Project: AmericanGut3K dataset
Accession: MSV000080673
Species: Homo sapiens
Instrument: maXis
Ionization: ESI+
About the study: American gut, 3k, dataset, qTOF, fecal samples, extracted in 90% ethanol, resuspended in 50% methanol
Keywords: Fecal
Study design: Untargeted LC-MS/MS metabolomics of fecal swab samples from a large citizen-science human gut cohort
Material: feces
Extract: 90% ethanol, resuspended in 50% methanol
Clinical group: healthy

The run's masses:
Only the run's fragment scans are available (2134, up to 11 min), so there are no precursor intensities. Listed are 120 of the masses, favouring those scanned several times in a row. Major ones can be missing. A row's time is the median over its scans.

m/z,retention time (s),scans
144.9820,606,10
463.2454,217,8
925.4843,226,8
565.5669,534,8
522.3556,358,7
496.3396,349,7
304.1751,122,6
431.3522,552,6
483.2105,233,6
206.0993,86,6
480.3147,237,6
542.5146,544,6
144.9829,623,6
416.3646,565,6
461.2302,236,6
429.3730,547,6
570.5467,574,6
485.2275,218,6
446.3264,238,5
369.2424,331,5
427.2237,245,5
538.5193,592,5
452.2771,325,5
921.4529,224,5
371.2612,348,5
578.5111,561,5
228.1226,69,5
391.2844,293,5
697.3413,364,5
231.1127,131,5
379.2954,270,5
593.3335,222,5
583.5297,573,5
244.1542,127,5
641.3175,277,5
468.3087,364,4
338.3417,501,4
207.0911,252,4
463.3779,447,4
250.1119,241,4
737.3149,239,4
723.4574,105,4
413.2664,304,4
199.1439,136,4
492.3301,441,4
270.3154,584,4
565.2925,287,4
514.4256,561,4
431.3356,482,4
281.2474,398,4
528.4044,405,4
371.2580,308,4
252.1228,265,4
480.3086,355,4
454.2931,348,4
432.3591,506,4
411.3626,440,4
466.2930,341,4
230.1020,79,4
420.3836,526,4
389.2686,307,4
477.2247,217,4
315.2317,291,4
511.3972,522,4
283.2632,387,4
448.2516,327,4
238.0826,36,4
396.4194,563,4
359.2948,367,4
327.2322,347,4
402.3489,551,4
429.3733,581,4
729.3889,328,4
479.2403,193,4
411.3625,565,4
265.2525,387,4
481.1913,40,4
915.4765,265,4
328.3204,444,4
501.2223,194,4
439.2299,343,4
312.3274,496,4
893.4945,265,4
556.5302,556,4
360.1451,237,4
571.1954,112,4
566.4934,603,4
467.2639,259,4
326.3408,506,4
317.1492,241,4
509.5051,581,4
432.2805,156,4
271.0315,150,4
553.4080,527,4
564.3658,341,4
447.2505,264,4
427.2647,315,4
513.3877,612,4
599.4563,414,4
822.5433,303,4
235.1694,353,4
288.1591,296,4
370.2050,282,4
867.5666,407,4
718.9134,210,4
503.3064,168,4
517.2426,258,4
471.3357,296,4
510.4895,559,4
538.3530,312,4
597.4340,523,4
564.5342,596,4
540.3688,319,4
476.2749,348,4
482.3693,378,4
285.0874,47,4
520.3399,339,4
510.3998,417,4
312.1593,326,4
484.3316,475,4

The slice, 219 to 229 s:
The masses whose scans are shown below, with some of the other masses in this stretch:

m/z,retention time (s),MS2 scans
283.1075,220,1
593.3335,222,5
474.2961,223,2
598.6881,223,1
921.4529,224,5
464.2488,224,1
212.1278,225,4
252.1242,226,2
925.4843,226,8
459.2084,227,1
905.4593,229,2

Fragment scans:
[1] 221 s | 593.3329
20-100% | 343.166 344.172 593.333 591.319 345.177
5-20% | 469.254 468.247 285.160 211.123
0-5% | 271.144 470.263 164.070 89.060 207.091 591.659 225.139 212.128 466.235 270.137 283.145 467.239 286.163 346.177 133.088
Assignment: C33H45N4O6+; most likely C33H44N4O6 as [M+H]+. No structure assigned. (p = 0.86).
Chance of each structure for C33H44N4O6 [M+H]+: CCC1=C(C)C(=O)NC1CC1=NC(=Cc2[nH]c(CC3NC(=O)C(CC)C3C)c(C)c2CCC(=O)O)C(CCC(=O)O)=C1C (in silico), p=0.12; CCC=C(C)C(Cc1[nH]c(C=C2N=C(CC3NC(=O)C(C)=C3CC)C(C)=C2CCC(=O)O)c(CCC(=O)O)c1C)NC=O, p=0.04; not listed, p=0.84
Peak assignments: 164.070 = C9H10NO2+; 211.123 = C14H15N2+; 271.144 = C16H19N2O2+; 285.160 = C17H21N2O2+; 343.166 = C19H23N2O4+; 344.172 = C19H24N2O4+•; 468.247 = C26H34N3O5+; 469.254 = C26H35N3O5+•; 470.263 = C26H36N3O5+; 593.333 = C33H45N4O6+ (precursor)

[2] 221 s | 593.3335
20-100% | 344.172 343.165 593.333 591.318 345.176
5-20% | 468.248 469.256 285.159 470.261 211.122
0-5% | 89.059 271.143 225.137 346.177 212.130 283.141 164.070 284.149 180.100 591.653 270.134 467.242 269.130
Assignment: C33H45N4O6+; most likely C33H44N4O6 as [M+H]+. No structure assigned. (p = 0.86).
Chance of each structure for C33H44N4O6 [M+H]+: CCC1=C(C)C(=O)NC1CC1=NC(=Cc2[nH]c(CC3NC(=O)C(CC)C3C)c(C)c2CCC(=O)O)C(CCC(=O)O)=C1C (in silico), p=0.12; CCC=C(C)C(Cc1[nH]c(C=C2N=C(CC3NC(=O)C(C)=C3CC)C(C)=C2CCC(=O)O)c(CCC(=O)O)c1C)NC=O, p=0.04; not listed, p=0.84
Peak assignments: 211.122 = C14H15N2+; 285.159 = C17H21N2O2+; 343.165 = C19H23N2O4+; 344.172 = C19H24N2O4+•; 468.248 = C26H34N3O5+; 593.333 = C33H45N4O6+ (precursor)

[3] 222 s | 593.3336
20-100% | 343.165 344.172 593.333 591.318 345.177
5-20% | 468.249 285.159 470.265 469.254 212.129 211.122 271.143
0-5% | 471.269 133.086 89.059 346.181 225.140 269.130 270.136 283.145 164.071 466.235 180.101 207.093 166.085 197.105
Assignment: C33H45N4O6+; most likely C33H44N4O6 as [M+H]+. No structure assigned. (p = 0.86).
Chance of each structure for C33H44N4O6 [M+H]+: CCC1=C(C)C(=O)NC1CC1=NC(=Cc2[nH]c(CC3NC(=O)C(CC)C3C)c(C)c2CCC(=O)O)C(CCC(=O)O)=C1C (in silico), p=0.12; CCC=C(C)C(Cc1[nH]c(C=C2N=C(CC3NC(=O)C(C)=C3CC)C(C)=C2CCC(=O)O)c(CCC(=O)O)c1C)NC=O, p=0.04; not listed, p=0.84
Peak assignments: 211.122 = C14H15N2+; 271.143 = C16H19N2O2+; 285.159 = C17H21N2O2+; 343.165 = C19H23N2O4+; 344.172 = C19H24N2O4+•; 468.249 = C26H34N3O5+; 469.254 = C26H35N3O5+•; 593.333 = C33H45N4O6+ (precursor)

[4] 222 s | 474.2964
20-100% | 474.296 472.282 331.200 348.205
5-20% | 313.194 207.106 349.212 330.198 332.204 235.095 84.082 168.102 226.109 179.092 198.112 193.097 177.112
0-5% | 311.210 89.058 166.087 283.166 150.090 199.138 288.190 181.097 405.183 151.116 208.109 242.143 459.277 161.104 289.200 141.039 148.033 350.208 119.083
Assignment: Low-mass fragments fit 168.102 C9H14NO2+, 166.087 C9H12NO2+. No confident formula. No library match.

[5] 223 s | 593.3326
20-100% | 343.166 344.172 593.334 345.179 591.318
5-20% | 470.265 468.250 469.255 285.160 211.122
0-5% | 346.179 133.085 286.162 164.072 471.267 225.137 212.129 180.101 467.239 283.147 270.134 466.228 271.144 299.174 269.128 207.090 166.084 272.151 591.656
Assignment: C33H45N4O6+; most likely C33H44N4O6 as [M+H]+. No structure assigned. (p = 0.86).
Chance of each structure for C33H44N4O6 [M+H]+: CCC1=C(C)C(=O)NC1CC1=NC(=Cc2[nH]c(CC3NC(=O)C(CC)C3C)c(C)c2CCC(=O)O)C(CCC(=O)O)=C1C (in silico), p=0.12; CCC=C(C)C(Cc1[nH]c(C=C2N=C(CC3NC(=O)C(C)=C3CC)C(C)=C2CCC(=O)O)c(CCC(=O)O)c1C)NC=O, p=0.04; not listed, p=0.84
Peak assignments: 211.122 = C14H15N2+; 285.160 = C17H21N2O2+; 343.166 = C19H23N2O4+; 344.172 = C19H24N2O4+•; 345.179 = C19H25N2O4+; 593.334 = C33H45N4O6+ (precursor)

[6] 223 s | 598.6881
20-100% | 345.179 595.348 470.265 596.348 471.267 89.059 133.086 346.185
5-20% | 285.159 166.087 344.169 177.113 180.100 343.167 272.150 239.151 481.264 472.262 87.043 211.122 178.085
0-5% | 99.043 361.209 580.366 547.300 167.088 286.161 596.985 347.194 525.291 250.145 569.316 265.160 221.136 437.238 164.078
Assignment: Low-mass fragments fit 133.086 C6H13O3+, 89.059 C4H9O2+. No confident formula. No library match.

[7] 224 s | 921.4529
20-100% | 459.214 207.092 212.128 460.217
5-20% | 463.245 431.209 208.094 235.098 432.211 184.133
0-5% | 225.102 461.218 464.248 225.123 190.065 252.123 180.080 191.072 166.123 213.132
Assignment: C50H57N12O6+; most likely C25H28N6O3 as [2M+H]+. No structure assigned. Another ion of the same compound would help confirm this. (p = 0.80).
Peak assignments: 184.133 = C10H18NO2+; 207.092 = C14H11N2+; 212.128 = C11H18NO3+; 225.102 = C14H13N2O+; 235.098 = C14H11N4+

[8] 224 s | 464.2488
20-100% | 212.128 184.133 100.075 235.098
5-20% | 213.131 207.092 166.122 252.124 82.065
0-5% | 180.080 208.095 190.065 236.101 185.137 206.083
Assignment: Ion formula probably C25H31N6O3+. What was isolated is the M+1 isotope of that ion. (p = 0.78)

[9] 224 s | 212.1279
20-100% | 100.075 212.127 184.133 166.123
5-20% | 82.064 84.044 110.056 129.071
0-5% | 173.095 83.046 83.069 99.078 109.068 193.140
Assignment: Ion formula C11H18NO3+; adduct and structure open. (p = 1.00).
Peak assignments: 82.064 = C5H8N+; 84.044 = C4H6NO+; 100.075 = C5H10NO+; 166.123 = C10H16NO+ loss of CH2O2; 184.133 = C10H18NO2+ loss of CO; 212.127 = C11H18NO3+ (precursor)

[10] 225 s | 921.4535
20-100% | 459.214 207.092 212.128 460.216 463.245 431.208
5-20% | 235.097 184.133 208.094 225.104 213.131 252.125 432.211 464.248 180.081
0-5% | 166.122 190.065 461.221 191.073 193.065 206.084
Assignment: Ion formula probably C50H57N12O6+. Another ion of the same compound would help confirm this. (p = 0.66).
Peak assignments: 166.122 = C10H16NO+; 180.081 = C13H10N+; 184.133 = C10H18NO2+; 190.065 = C14H8N+; 207.092 = C14H11N2+; 212.128 = C11H18NO3+; 235.097 = C14H11N4+

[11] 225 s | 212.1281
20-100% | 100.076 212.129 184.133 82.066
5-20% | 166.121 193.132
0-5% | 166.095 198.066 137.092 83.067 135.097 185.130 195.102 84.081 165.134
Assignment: Ion formula C11H18NO3+; adduct and structure open. (p = 1.00).
Peak assignments: 82.066 = C5H8N+; 100.076 = C5H10NO+; 184.133 = C10H18NO2+ loss of CO; 212.129 = C11H18NO3+ (precursor)

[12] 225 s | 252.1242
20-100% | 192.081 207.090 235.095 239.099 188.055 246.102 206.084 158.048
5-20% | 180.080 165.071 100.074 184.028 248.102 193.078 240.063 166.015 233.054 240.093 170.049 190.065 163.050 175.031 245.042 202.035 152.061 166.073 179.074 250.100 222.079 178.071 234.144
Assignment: C14H14N5+; most likely C14H13N5 as [M+H]+. No structure assigned.

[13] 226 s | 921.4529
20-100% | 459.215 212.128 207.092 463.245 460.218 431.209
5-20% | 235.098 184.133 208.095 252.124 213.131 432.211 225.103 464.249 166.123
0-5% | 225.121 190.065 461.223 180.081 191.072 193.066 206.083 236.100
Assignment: C50H57N12O6+; most likely C25H28N6O3 as [2M+H]+. No structure assigned. Another ion of the same compound would help confirm this. (p = 0.82).
Peak assignments: 166.123 = C10H16NO+; 184.133 = C10H18NO2+; 190.065 = C14H8N+; 207.092 = C14H11N2+; 212.128 = C11H18NO3+; 252.124 = C14H14N5+

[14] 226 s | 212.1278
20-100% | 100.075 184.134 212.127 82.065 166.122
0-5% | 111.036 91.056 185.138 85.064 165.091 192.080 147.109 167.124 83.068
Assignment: Ion formula C11H18NO3+; adduct and structure open. (p = 1.00).
Peak assignments: 82.065 = C5H8N+; 100.075 = C5H10NO+; 166.122 = C10H16NO+ loss of CH2O2; 212.127 = C11H18NO3+ (precursor)

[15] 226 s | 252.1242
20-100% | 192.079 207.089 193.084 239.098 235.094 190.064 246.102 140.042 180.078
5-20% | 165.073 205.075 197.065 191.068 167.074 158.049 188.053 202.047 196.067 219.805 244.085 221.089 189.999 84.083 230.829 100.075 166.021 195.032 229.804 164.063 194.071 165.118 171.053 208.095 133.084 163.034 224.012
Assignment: Ion formula probably C14H14N5+. Some main peaks are unassigned, so the spectrum may be mixed.

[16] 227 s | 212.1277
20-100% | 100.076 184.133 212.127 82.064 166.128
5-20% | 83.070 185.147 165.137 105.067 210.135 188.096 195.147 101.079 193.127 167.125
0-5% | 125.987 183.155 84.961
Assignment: Ion formula probably C11H18NO3+. This spectrum alone may not be enough to confirm it. (p = 0.84).
Peak assignments: 82.064 = C5H8N+; 100.076 = C5H10NO+; 184.133 = C10H18NO2+ loss of CO; 212.127 = C11H18NO3+ (precursor)

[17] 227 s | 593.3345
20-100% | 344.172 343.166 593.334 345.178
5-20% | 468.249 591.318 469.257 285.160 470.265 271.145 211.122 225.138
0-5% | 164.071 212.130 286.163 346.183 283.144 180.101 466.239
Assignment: C33H45N4O6+; most likely C33H44N4O6 as [M+H]+. No structure assigned. (p = 0.87).
Chance of each structure for C33H44N4O6 [M+H]+: CCC1=C(C)C(=O)NC1CC1=NC(=Cc2[nH]c(CC3NC(=O)C(CC)C3C)c(C)c2CCC(=O)O)C(CCC(=O)O)=C1C (in silico), p=0.12; CCC=C(C)C(Cc1[nH]c(C=C2N=C(CC3NC(=O)C(C)=C3CC)C(C)=C2CCC(=O)O)c(CCC(=O)O)c1C)NC=O, p=0.04; not listed, p=0.84
Peak assignments: 164.071 = C9H10NO2+; 211.122 = C14H15N2+; 225.138 = C15H17N2+; 285.160 = C17H21N2O2+; 343.166 = C19H23N2O4+; 344.172 = C19H24N2O4+•; 468.249 = C26H34N3O5+; 469.257 = C28H37O6+; 593.334 = C33H45N4O6+ (precursor)

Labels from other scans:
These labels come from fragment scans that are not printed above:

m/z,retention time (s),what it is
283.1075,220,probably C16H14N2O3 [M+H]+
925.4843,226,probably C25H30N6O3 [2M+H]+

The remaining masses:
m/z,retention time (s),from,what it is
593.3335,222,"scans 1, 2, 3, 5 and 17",probably C33H44N4O6 [M+H]+
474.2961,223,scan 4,unassigned
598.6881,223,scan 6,unassigned
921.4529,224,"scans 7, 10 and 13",probably C25H28N6O3 [2M+H]+
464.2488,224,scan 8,perhaps an isotope peak of C25H31N6O3+
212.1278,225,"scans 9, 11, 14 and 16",C11H18NO3+
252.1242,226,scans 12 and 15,probably C14H13N5 [M+H]+
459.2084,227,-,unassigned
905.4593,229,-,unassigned